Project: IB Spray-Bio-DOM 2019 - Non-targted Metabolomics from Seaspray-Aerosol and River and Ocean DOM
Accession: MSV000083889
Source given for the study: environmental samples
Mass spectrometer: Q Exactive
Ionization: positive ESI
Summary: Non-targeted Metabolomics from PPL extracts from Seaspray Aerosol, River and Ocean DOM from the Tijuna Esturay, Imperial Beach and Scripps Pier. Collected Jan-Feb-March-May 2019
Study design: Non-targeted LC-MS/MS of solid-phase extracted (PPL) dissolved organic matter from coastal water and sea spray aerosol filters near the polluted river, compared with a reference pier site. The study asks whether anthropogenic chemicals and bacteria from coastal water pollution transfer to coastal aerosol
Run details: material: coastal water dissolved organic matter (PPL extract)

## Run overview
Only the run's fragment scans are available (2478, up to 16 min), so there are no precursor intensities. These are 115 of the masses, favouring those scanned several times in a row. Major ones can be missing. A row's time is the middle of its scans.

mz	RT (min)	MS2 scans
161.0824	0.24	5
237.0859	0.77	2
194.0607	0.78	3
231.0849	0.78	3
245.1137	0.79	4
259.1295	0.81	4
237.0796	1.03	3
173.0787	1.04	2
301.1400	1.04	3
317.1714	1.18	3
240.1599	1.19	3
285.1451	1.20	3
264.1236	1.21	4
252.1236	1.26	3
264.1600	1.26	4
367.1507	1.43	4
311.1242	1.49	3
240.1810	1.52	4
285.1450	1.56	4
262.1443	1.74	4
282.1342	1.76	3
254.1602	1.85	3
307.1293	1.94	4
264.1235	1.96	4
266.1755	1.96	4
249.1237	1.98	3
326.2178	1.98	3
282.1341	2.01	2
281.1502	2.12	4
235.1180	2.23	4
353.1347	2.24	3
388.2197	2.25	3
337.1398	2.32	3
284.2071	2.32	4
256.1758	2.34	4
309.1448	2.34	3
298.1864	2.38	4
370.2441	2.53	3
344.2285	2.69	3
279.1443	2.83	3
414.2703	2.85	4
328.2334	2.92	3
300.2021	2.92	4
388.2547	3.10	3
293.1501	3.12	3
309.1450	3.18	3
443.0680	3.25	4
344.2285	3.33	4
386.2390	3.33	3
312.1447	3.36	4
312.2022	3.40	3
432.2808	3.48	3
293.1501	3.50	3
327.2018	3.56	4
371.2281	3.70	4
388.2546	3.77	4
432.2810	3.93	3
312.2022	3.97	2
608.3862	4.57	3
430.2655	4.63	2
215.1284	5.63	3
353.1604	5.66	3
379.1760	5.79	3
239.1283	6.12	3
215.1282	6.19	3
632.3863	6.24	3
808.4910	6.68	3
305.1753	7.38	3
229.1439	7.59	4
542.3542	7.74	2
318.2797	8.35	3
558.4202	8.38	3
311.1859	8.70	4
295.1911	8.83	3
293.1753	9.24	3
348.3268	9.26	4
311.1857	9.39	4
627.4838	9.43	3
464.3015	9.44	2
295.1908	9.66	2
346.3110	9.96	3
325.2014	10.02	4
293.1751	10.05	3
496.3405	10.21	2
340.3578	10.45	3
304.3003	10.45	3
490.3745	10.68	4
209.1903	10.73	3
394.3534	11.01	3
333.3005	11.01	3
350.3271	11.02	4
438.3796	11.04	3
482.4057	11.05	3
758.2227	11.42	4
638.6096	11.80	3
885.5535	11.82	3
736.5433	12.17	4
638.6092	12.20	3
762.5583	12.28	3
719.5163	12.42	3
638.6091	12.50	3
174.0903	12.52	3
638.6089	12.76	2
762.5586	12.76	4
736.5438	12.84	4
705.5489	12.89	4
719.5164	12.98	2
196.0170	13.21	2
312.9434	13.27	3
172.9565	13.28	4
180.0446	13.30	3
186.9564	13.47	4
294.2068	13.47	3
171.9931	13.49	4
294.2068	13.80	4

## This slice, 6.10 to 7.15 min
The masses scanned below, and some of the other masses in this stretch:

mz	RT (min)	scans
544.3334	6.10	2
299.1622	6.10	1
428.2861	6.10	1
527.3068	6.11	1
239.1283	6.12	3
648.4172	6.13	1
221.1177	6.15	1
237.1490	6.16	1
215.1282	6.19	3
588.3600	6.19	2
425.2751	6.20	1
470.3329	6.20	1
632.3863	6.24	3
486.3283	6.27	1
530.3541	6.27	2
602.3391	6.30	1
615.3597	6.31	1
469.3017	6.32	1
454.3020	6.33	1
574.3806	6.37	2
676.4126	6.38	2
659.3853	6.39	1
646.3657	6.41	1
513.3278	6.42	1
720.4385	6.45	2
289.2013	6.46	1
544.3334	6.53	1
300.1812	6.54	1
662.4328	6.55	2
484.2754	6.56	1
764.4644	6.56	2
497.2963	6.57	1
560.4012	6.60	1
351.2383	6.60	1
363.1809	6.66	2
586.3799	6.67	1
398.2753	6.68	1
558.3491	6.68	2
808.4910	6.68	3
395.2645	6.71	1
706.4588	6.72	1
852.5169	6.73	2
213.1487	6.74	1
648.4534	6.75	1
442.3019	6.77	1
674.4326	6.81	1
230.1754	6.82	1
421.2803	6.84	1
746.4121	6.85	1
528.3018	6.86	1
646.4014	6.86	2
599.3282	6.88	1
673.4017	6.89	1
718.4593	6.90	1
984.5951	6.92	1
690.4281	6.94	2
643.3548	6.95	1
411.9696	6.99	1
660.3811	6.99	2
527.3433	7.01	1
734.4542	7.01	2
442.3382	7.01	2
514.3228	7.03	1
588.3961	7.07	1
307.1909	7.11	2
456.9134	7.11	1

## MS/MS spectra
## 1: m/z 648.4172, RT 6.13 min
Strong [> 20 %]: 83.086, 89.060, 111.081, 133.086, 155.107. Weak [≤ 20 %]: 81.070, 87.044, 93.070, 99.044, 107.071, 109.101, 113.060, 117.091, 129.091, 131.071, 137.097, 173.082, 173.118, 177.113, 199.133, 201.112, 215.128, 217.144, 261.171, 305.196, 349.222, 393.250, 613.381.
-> C29H62NO14+; most likely C29H58O14 as [M+NH4]+. No structure assigned.
Assigned peaks:
83.086 C6H11+
87.044 C4H7O2+
89.060 C4H9O2+
99.044 C5H7O2+
109.101 C8H13+
111.081 C7H11O+
129.091 C7H13O2+
155.107 C9H15O2+
173.118 C9H17O3+
177.113 C8H17O4+
217.144 C11H21O4+
261.171 C13H25O5+
305.196 C15H29O6+
613.381 C29H57O13+ (loss of H2O + NH3)

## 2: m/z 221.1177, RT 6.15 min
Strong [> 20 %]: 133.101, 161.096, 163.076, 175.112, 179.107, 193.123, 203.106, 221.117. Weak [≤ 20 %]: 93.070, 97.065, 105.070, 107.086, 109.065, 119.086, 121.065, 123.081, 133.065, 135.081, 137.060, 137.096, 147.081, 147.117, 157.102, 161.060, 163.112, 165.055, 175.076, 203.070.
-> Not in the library, but it fragments like Eremofortin B (CC(C)=C1CC2(C)C(=CC1=O)C1OC1C(O)C2C) offset by -28.0313 = -C2H4. That gives C13H16O3 ([M+H]+). Treat the relationship as a lead only.
Assigned peaks:
93.070 C7H9+ (loss of C6H8O3)
105.070 C8H9+ (loss of C5H8O3)
107.086 C8H11+ (loss of C5H6O3)
109.065 C7H9O+ (loss of C6H8O2)
119.086 C9H11+ (loss of C4H6O3)
121.065 C8H9O+ (loss of C5H8O2)
123.081 C8H11O+ (loss of C5H6O2)
133.065 C9H9O+ (loss of C4H8O2)
135.081 C9H11O+ (loss of C4H6O2)
137.060 C8H9O2+ (loss of C5H8O)
137.096 C9H13O+ (loss of C4H4O2)
147.081 C10H11O+ (loss of C3H6O2)
147.117 C11H15+ (loss of C2H2O3)
157.102 C12H13+ (loss of CH2O2 + H2O)
161.060 C10H9O2+ (loss of C3H8O)
161.096 C11H13O+ (loss of C2H4O2)
163.076 C10H11O2+ (loss of C3H6O)
163.112 C11H15O+ (loss of C2H2O2)
165.055 C9H9O3+ (loss of C4H8)
175.112 C12H15O+ (loss of CH2O2)
179.107 C11H15O2+ (loss of C2H2O)
193.123 C12H17O2+ (loss of CO)
221.117 C13H17O3+ precursor

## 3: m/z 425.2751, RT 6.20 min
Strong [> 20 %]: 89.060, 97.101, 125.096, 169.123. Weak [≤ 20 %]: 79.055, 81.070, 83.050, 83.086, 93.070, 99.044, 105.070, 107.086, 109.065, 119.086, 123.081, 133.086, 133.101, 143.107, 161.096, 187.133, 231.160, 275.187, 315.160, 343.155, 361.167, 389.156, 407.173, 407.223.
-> C20H41O9+; most likely C20H40O9 as [M+H]+. No structure assigned.
Assigned peaks:
79.055 C6H7+
81.070 C6H9+
83.050 C5H7O+
83.086 C6H11+
89.060 C4H9O2+
93.070 C7H9+
97.101 C7H13+
99.044 C5H7O2+
105.070 C8H9+
107.086 C8H11+
109.065 C7H9O+
119.086 C9H11+
123.081 C8H11O+
125.096 C8H13O+
143.107 C8H15O2+
161.096 C11H13O+
169.123 C10H17O2+
187.133 C10H19O3+
231.160 C12H23O4+ (loss of C8H18O5)

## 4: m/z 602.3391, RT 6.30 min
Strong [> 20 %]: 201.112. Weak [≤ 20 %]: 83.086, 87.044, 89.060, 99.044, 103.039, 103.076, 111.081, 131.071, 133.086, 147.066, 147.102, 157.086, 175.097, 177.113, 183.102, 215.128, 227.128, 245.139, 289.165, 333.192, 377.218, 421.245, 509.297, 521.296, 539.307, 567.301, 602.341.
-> C26H52NO14+; most likely C26H48O14 as [M+NH4]+. No structure assigned.
Structure candidates for C26H48O14 [M+NH4]+, most likely first:
O=C(O)CCCCCCC(=O)OCCOCCOCCOCCOCCOCCOCCOCCOCC(=O)O (in silico) 0.16
something else 0.84
Assigned peaks:
83.086 C6H11+
87.044 C4H7O2+
89.060 C4H9O2+
103.039 C4H7O3+
183.102 C10H15O3+
201.112 C10H17O4+
245.139 C12H21O5+
289.165 C14H25O6+
333.192 C16H29O7+
602.341 C26H52NO14+ precursor

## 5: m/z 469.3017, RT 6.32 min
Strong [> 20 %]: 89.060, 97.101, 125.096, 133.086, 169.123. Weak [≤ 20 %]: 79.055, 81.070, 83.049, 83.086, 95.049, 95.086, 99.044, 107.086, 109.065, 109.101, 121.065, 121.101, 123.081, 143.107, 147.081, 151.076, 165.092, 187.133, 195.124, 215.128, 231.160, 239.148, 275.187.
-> C22H45O10+; most likely C22H44O10 as [M+H]+. No structure assigned.
Assigned peaks:
79.055 C6H7+
81.070 C6H9+
83.049 C5H7O+
83.086 C6H11+
89.060 C4H9O2+
95.049 C6H7O+
95.086 C7H11+
97.101 C7H13+
99.044 C5H7O2+
107.086 C8H11+
109.065 C7H9O+
109.101 C8H13+
121.065 C8H9O+
121.101 C9H13+
123.081 C8H11O+
125.096 C8H13O+
143.107 C8H15O2+
147.081 C10H11O+
151.076 C9H11O2+
165.092 C10H13O2+
169.123 C10H17O2+
187.133 C10H19O3+
195.124 C8H19O5+
215.128 C11H19O4+
231.160 C12H23O4+
275.187 C14H27O5+ (loss of C8H18O5)

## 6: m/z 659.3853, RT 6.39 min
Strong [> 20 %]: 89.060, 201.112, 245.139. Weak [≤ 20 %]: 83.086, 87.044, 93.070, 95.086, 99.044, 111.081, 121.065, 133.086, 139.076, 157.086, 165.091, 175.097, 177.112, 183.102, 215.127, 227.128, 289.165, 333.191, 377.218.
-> The ion is C30H59O15+.
Assigned peaks:
83.086 C6H11+
89.060 C4H9O2+
99.044 C5H7O2+
111.081 C7H11O+
183.102 C10H15O3+
201.112 C10H17O4+
245.139 C12H21O5+
289.165 C14H25O6+
333.191 C16H29O7+

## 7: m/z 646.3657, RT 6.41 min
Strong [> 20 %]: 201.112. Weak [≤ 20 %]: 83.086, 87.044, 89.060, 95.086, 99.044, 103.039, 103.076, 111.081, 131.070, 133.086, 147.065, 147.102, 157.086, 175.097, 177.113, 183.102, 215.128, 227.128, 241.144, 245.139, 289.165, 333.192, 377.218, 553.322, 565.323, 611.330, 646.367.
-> C28H56NO15+; most likely C28H52O15 as [M+NH4]+. No structure assigned. Likely class: Carboxylic acids and derivatives.
Structure candidates for C28H52O15 [M+NH4]+, most likely first:
O=C(O)CCCCCCC(=O)OCCOCCOCCOCCOCCOCCOCCOCCOCCOCC(=O)O (in silico) 0.17
something else 0.83
Assigned peaks:
83.086 C6H11+
87.044 C4H7O2+
89.060 C4H9O2+
103.039 C4H7O3+
183.102 C10H15O3+
201.112 C10H17O4+
245.139 C12H21O5+
289.165 C14H25O6+
333.192 C16H29O7+
646.367 C28H56NO15+ precursor

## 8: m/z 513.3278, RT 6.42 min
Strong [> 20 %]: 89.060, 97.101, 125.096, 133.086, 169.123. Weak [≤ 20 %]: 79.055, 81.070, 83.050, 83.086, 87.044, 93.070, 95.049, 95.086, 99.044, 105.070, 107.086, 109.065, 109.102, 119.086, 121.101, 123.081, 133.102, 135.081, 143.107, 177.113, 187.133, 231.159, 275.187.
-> C24H49O11+; most likely C24H48O11 as [M+H]+. No structure assigned. Likely class: Fatty Acyls.
Assigned peaks:
79.055 C6H7+
81.070 C6H9+
83.050 C5H7O+
83.086 C6H11+
87.044 C4H7O2+
89.060 C4H9O2+
93.070 C7H9+
95.049 C6H7O+
95.086 C7H11+
97.101 C7H13+
99.044 C5H7O2+
105.070 C8H9+
107.086 C8H11+
109.065 C7H9O+
109.102 C8H13+
119.086 C9H11+
121.101 C9H13+
123.081 C8H11O+
125.096 C8H13O+
135.081 C9H11O+
143.107 C8H15O2+
169.123 C10H17O2+
177.113 C8H17O4+
187.133 C10H19O3+
231.159 C12H23O4+

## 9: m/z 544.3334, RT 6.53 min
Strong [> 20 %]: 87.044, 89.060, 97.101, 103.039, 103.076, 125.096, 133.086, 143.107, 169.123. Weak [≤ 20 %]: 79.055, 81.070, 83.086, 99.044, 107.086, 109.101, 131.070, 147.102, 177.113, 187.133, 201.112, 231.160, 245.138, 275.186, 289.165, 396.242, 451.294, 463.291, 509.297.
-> C24H50NO12+; most likely C24H46O12 as [M+NH4]+. No structure assigned.
Assigned peaks:
79.055 C6H7+
81.070 C6H9+
83.086 C6H11+
87.044 C4H7O2+
89.060 C4H9O2+
97.101 C7H13+
99.044 C5H7O2+
103.039 C4H7O3+
103.076 C5H11O2+
107.086 C8H11+
109.101 C8H13+
125.096 C8H13O+
131.070 C6H11O3+
143.107 C8H15O2+
147.102 C7H15O3+
169.123 C10H17O2+
177.113 C8H17O4+
187.133 C10H19O3+
201.112 C10H17O4+
231.160 C12H23O4+
245.138 C12H21O5+
275.186 C14H27O5+
289.165 C14H25O6+
463.291 C23H43O9+
509.297 C24H45O11+ (loss of H2O + NH3)

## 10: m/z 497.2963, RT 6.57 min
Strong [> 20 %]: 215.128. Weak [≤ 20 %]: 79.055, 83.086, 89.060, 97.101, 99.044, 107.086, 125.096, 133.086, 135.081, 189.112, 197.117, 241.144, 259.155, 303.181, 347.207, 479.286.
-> C23H45O11+; most likely C23H44O11 as [M+H]+. No structure assigned.
Structure candidates for C23H44O11 [M+H]+, most likely first:
O=C(CCCCCCCC(=O)OCCOCCOCCOCCO)OCCOCCOCCO (in silico) 0.08
O=C(O)CCCCCCCC(=O)OCCOCCOCCOCCOCCOCCOCCO (in silico) 0.05
something else 0.87
Assigned peaks:
89.060 C4H9O2+
97.101 C7H13+
125.096 C8H13O+
215.128 C11H19O4+
259.155 C13H23O5+
303.181 C15H27O6+ (loss of C8H18O5)

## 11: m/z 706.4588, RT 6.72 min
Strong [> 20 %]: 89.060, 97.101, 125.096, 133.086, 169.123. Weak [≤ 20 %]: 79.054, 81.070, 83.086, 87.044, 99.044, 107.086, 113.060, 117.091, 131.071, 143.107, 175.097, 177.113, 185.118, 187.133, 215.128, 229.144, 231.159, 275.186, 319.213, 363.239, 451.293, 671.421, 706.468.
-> C32H68NO15+; most likely C32H64O15 as [M+NH4]+. No structure assigned.
Assigned peaks:
79.054 C6H7+
81.070 C6H9+
83.086 C6H11+
87.044 C4H7O2+
89.060 C4H9O2+
97.101 C7H13+
99.044 C5H7O2+
107.086 C8H11+
117.091 C6H13O2+
125.096 C8H13O+
143.107 C8H15O2+
169.123 C10H17O2+
177.113 C8H17O4+
185.118 C10H17O3+
187.133 C10H19O3+
215.128 C11H19O4+
231.159 C12H23O4+
275.186 C14H27O5+
671.421 C32H63O14+ (loss of H2O + NH3)
706.468 C32H68NO15+ precursor

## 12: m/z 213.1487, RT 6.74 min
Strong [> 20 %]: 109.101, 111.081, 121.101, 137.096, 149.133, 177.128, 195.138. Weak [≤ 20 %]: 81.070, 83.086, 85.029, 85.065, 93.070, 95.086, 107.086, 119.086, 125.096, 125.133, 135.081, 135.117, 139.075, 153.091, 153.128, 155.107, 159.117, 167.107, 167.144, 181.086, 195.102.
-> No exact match. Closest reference: Loliolide, CC1(C)CC(O)CC2(C)OC(=O)C=C12 ([M+H]+ 197.1172), shifted by +16.0313 (+CH4). Formula C12H20O3, [M+H]+. The link is tentative.
Assigned peaks:
81.070 C6H9+ (loss of C6H12O3)
93.070 C7H9+ (loss of C5H12O3)
95.086 C7H11+ (loss of C5H10O3)
107.086 C8H11+ (loss of C4H10O3)
109.101 C8H13+ (loss of C4H8O3)
111.081 C7H11O+ (loss of C5H10O2)
119.086 C9H11+
121.101 C9H13+ (loss of C3H8O3)
125.096 C8H13O+ (loss of C4H8O2)
125.133 C9H17+ (loss of C3H4O3)
135.081 C9H11O+
135.117 C10H15+ (loss of C2H6O3)
137.096 C9H13O+ (loss of C3H8O2)
139.075 C8H11O2+ (loss of C4H10O)
149.133 C11H17+ (loss of CH2O2 + H2O)
153.091 C9H13O2+ (loss of C3H8O)
153.128 C10H17O+ (loss of C2H4O2)
159.117 C12H15+ (loss of 3 H2O)
167.107 C10H15O2+ (loss of C2H6O)
167.144 C11H19O+ (loss of CH2O2)
177.128 C12H17O+ (loss of 2 H2O)
195.138 C12H19O2+ (loss of H2O)

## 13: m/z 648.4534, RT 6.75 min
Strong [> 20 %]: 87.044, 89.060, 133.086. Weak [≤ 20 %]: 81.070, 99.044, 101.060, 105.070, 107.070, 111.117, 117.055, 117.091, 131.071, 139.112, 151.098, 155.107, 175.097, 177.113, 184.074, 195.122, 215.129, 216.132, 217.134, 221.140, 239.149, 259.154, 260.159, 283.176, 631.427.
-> C30H66NO13+; most likely C30H62O13 as [M+NH4]+. No structure assigned.
Structure candidates for C30H62O13 [M+NH4]+, most likely first:
CC(CO)OCC(C)OCC(C)OCC(C)OCC(C)OCC(C)OCCOCCOCCOCCOCCOCCO (in silico) 0.10
CCCCCCOCCOCCOCCOCCOCCOCCOCCOCCOCCOCCOCCOCCO 0.03
something else 0.87
Assigned peaks:
87.044 C4H7O2+
89.060 C4H9O2+
107.070 C4H11O3+
111.117 C8H15+
117.055 C5H9O3+
131.071 C6H11O3+
151.098 C6H15O4+
155.107 C9H15O2+
175.097 C8H15O4+
177.113 C8H17O4+
215.129 C11H19O4+
239.149 C10H23O6+
631.427 C30H63O13+ (loss of NH3)

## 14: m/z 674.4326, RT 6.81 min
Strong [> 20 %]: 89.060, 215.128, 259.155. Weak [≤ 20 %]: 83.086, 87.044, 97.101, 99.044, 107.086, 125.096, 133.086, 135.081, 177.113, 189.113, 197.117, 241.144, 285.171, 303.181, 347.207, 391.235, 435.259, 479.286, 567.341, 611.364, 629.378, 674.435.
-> C31H64NO14+; most likely C31H60O14 as [M+NH4]+. No structure assigned.
Assigned peaks:
89.060 C4H9O2+
125.096 C8H13O+
177.113 C8H17O4+
215.128 C11H19O4+
259.155 C13H23O5+
303.181 C15H27O6+
347.207 C17H31O7+
611.364 C29H55O13+
674.435 C31H64NO14+ precursor

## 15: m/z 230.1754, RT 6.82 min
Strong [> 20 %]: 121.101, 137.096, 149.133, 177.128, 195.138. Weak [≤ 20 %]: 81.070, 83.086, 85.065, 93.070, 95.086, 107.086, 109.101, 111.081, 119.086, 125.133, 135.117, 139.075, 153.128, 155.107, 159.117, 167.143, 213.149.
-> Appears at about the same time as scan 12, and together they fit one molecule, C12H20O3, as [M+H]+ there and [M+NH4]+ here. That would make the ion C12H24NO3+.
Assigned peaks:
81.070 C6H9+ (loss of C6H15NO3)
83.086 C6H11+ (loss of C6H13NO3)
85.065 C5H9O+ (loss of C7H15NO2)
93.070 C7H9+
95.086 C7H11+ (loss of C5H13NO3)
107.086 C8H11+
109.101 C8H13+ (loss of C4H11NO3)
111.081 C7H11O+ (loss of C5H13NO2)
119.086 C9H11+
121.101 C9H13+
135.117 C10H15+
137.096 C9H13O+
149.133 C11H17+
153.128 C10H17O+ (loss of C2H7NO2)
155.107 C9H15O2+ (loss of C3H9NO)
167.143 C11H19O+ (loss of CH5NO2)
177.128 C12H17O+ (loss of 2 H2O + NH3)
195.138 C12H19O2+ (loss of H2O + NH3)
213.149 C12H21O3+ (loss of NH3)

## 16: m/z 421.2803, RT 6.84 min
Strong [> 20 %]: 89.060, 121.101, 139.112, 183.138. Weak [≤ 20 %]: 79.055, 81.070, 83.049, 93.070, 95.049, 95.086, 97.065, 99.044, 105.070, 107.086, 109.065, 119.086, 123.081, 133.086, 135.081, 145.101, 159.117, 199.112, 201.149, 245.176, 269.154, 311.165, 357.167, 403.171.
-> The ion is C21H41O8+. Another ion of the same compound would help confirm this.
Assigned peaks:
79.055 C6H7+
81.070 C6H9+
83.049 C5H7O+
89.060 C4H9O2+
93.070 C7H9+
95.049 C6H7O+
95.086 C7H11+
97.065 C6H9O+
99.044 C5H7O2+
105.070 C8H9+
107.086 C8H11+
109.065 C7H9O+
119.086 C9H11+
121.101 C9H13+
123.081 C8H11O+
135.081 C9H11O+
139.112 C9H15O+
145.101 C11H13+
159.117 C12H15+
183.138 C11H19O2+
199.112 C14H15O+
201.149 C11H21O3+
245.176 C13H25O4+ (loss of C8H16O4)

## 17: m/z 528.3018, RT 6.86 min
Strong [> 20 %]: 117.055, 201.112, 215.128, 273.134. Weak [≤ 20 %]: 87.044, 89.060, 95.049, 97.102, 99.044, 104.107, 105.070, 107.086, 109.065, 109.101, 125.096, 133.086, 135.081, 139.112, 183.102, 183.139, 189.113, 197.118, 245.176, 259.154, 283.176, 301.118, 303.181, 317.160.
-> C23H46NO12+; most likely C23H42O12 as [M+NH4]+. No structure assigned.
Assigned peaks:
87.044 C4H7O2+
89.060 C4H9O2+
95.049 C6H7O+
99.044 C5H7O2+
107.086 C8H11+
109.065 C7H9O+
109.101 C8H13+
117.055 C5H9O3+
125.096 C8H13O+
135.081 C9H11O+
183.102 C10H15O3+
189.113 C9H17O4+
197.118 C11H17O3+
201.112 C10H17O4+
215.128 C11H19O4+
245.176 C13H25O4+
259.154 C13H23O5+
273.134 C13H21O6+
283.176 C12H27O7+
303.181 C15H27O6+

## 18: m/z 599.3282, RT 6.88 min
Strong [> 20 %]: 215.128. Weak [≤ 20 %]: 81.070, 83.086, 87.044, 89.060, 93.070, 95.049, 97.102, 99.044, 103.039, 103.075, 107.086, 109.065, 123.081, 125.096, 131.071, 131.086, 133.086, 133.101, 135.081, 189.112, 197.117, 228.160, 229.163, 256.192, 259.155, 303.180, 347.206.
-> Best ion formula, uncertain: C27H51O14+. Another ion of the same compound would help confirm this.
Assigned peaks:
89.060 C4H9O2+
97.102 C7H13+
103.039 C4H7O3+
125.096 C8H13O+
215.128 C11H19O4+
259.155 C13H23O5+
303.180 C15H27O6+

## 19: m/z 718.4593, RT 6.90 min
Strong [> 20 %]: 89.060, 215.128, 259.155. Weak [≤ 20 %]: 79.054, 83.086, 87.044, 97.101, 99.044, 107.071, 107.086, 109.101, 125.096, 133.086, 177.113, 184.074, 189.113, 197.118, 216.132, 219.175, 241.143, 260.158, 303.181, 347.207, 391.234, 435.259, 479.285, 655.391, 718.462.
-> C33H68NO15+; most likely C33H64O15 as [M+NH4]+. No structure assigned.
Assigned peaks:
89.060 C4H9O2+
97.101 C7H13+
125.096 C8H13O+
177.113 C8H17O4+
215.128 C11H19O4+
219.175 C15H23O+
259.155 C13H23O5+
303.181 C15H27O6+
347.207 C17H31O7+
718.462 C33H68NO15+ precursor

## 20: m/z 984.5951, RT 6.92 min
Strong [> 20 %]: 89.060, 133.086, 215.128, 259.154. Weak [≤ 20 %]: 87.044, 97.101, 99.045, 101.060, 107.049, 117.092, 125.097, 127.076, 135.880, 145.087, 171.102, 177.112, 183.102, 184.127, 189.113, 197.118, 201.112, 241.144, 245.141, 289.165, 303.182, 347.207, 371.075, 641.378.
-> By mass alone: 97.101 C7H13+, 89.060 C4H9O2+, 87.044 C4H7O2+.

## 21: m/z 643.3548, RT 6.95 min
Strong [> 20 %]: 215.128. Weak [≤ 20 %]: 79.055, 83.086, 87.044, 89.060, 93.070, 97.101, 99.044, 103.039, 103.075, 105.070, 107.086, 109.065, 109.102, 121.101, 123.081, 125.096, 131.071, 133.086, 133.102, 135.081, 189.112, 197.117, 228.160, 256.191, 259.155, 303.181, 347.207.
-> The ion is C29H55O15+. Another ion of the same compound would help confirm this.
Assigned peaks:
87.044 C4H7O2+
89.060 C4H9O2+
97.101 C7H13+
103.039 C4H7O3+
103.075 C5H11O2+
125.096 C8H13O+
215.128 C11H19O4+
259.155 C13H23O5+
303.181 C15H27O6+

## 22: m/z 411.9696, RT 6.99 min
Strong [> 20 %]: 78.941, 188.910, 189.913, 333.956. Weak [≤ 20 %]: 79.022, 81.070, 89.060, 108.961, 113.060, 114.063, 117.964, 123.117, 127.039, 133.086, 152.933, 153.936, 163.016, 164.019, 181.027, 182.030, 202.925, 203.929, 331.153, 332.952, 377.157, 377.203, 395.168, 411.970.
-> By mass alone: 123.117 C9H15+, 113.060 C6H9O2+, 89.060 C4H9O2+.

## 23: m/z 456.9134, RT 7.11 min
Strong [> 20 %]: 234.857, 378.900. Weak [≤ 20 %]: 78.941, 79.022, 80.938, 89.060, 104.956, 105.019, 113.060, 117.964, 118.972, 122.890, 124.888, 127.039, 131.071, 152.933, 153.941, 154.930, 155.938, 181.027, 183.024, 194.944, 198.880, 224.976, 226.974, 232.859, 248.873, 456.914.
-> Likely inorganic or metal-containing ion.

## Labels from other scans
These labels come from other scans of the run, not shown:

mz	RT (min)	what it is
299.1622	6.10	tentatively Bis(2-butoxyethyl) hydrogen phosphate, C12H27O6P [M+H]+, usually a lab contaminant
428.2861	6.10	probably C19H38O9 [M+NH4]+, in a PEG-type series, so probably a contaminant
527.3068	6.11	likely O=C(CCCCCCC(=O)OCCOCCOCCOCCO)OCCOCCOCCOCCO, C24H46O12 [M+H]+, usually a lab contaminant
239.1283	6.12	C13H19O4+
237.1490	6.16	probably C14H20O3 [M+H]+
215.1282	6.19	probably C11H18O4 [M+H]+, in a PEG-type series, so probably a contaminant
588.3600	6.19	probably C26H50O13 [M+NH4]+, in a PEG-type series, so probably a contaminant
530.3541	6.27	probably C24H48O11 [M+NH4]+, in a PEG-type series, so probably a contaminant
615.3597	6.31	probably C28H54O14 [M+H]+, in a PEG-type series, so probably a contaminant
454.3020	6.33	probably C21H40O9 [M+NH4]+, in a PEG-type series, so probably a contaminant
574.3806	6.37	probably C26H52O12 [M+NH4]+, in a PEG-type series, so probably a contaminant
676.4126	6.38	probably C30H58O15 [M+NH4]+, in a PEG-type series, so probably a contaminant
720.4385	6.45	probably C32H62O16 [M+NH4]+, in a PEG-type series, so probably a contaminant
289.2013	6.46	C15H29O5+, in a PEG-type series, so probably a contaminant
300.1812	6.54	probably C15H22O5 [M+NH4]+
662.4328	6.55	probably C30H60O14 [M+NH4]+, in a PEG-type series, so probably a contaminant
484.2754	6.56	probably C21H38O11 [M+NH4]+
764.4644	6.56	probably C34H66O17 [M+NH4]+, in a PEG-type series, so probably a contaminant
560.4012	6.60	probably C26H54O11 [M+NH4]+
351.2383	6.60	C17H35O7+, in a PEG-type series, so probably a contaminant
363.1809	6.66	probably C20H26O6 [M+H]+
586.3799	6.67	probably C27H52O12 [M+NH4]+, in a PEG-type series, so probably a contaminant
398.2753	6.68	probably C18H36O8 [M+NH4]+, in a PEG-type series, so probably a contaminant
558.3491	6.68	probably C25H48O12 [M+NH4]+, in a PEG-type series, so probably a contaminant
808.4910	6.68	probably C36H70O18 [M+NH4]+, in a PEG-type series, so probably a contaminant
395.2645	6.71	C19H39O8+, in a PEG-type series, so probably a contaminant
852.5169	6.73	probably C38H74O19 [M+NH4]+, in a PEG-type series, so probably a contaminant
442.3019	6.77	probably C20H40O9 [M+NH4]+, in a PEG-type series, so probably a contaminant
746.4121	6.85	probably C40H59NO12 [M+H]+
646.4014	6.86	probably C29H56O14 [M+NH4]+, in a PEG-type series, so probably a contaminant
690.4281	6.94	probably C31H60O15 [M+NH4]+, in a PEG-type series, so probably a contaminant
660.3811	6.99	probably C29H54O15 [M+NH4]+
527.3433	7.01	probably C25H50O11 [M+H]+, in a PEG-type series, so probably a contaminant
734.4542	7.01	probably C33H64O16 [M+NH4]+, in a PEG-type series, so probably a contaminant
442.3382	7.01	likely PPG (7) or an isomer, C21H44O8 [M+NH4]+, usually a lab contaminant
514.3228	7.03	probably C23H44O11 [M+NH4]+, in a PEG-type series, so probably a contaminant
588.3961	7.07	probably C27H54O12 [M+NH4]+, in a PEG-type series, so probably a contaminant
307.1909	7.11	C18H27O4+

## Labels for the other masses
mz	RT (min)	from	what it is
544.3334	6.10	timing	probably [M+NH4]+ of the molecule that gives 527.3068 (likely O=C(CCCCCCC(=O)OCCOCCOCCOCCO)OCCOCCOCCOCCO), usually a lab contaminant
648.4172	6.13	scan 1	probably C29H58O14 [M+NH4]+, in a PEG-type series, so probably a contaminant
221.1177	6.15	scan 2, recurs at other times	probably C13H16O3 [M+H]+ (perhaps background, or a peak's tail)
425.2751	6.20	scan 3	probably C20H40O9 [M+H]+, in a PEG-type series, so probably a contaminant
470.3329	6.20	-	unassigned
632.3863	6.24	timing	probably [M+NH4]+ of the molecule that gives 615.3597 (C28H54O14), in a PEG-type series, so probably a contaminant
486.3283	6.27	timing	probably [M+NH4]+ of the molecule that gives 469.3017 (C22H44O10), in a PEG-type series, so probably a contaminant
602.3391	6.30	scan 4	probably C26H48O14 [M+NH4]+
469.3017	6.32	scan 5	probably C22H44O10 [M+H]+, in a PEG-type series, so probably a contaminant
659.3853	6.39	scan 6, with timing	probably [M+H]+ of the molecule that gives 676.4126 (C30H58O15), in a PEG-type series, so probably a contaminant
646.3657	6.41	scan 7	probably C28H52O15 [M+NH4]+
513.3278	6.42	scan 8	probably C24H48O11 [M+H]+, in a PEG-type series, so probably a contaminant
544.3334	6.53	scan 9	probably C24H46O12 [M+NH4]+, in a PEG-type series, so probably a contaminant
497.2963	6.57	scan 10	probably C23H44O11 [M+H]+, in a PEG-type series, so probably a contaminant
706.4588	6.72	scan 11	probably C32H64O15 [M+NH4]+, in a PEG-type series, so probably a contaminant
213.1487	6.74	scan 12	probably C12H20O3 [M+H]+
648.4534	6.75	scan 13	probably C30H62O13 [M+NH4]+
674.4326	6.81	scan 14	probably C31H60O14 [M+NH4]+, in a PEG-type series, so probably a contaminant
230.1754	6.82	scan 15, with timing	probably [M+NH4]+ of the molecule that gives 213.1487 (C12H20O3)
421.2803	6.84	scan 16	probably C21H41O8+, in a PEG-type series, so probably a contaminant
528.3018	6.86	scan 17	probably C23H42O12 [M+NH4]+
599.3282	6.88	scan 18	tentatively C27H51O14+
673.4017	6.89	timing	probably [M+H]+ of the molecule that gives 690.4281 (C31H60O15), in a PEG-type series, so probably a contaminant
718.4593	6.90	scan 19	probably C33H64O15 [M+NH4]+, in a PEG-type series, so probably a contaminant
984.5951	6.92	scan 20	unassigned
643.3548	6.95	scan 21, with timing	probably [M+H]+ of the molecule that gives 660.3811 (C29H54O15)
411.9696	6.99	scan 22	unassigned
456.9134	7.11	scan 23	probably an inorganic or metal-containing ion

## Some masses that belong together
- At 6.11 min, 2 masses probably come from one molecule, likely O=C(CCCCCCC(=O)OCCOCCOCCOCCO)OCCOCCOCCOCCO (C24H46O12), usually a lab contaminant: 527.3068 [M+H]+ and 544.3334 [M+NH4]+.
- At 6.31 min, 2 masses probably come from one molecule, C28H54O14, in a PEG-type series, so probably a contaminant: 615.3597 [M+H]+ and 632.3863 [M+NH4]+.
- At 6.32 min, 2 masses probably come from one molecule, C22H44O10, in a PEG-type series, so probably a contaminant: 469.3017 [M+H]+ and 486.3283 [M+NH4]+.
- At 6.38 min, 2 masses probably come from one molecule, C30H58O15, in a PEG-type series, so probably a contaminant: 676.4126 [M+NH4]+ and 659.3853 [M+H]+.
- At 6.74 min, 2 masses probably come from one molecule, C12H20O3: 213.1487 [M+H]+ and 230.1754 [M+NH4]+.
- At 6.94 min, 2 masses probably come from one molecule, C31H60O15, in a PEG-type series, so probably a contaminant: 690.4281 [M+NH4]+ and 673.4017 [M+H]+.
- At 6.99 min, 2 masses probably come from one molecule, C29H54O15: 660.3811 [M+NH4]+ and 643.3548 [M+H]+.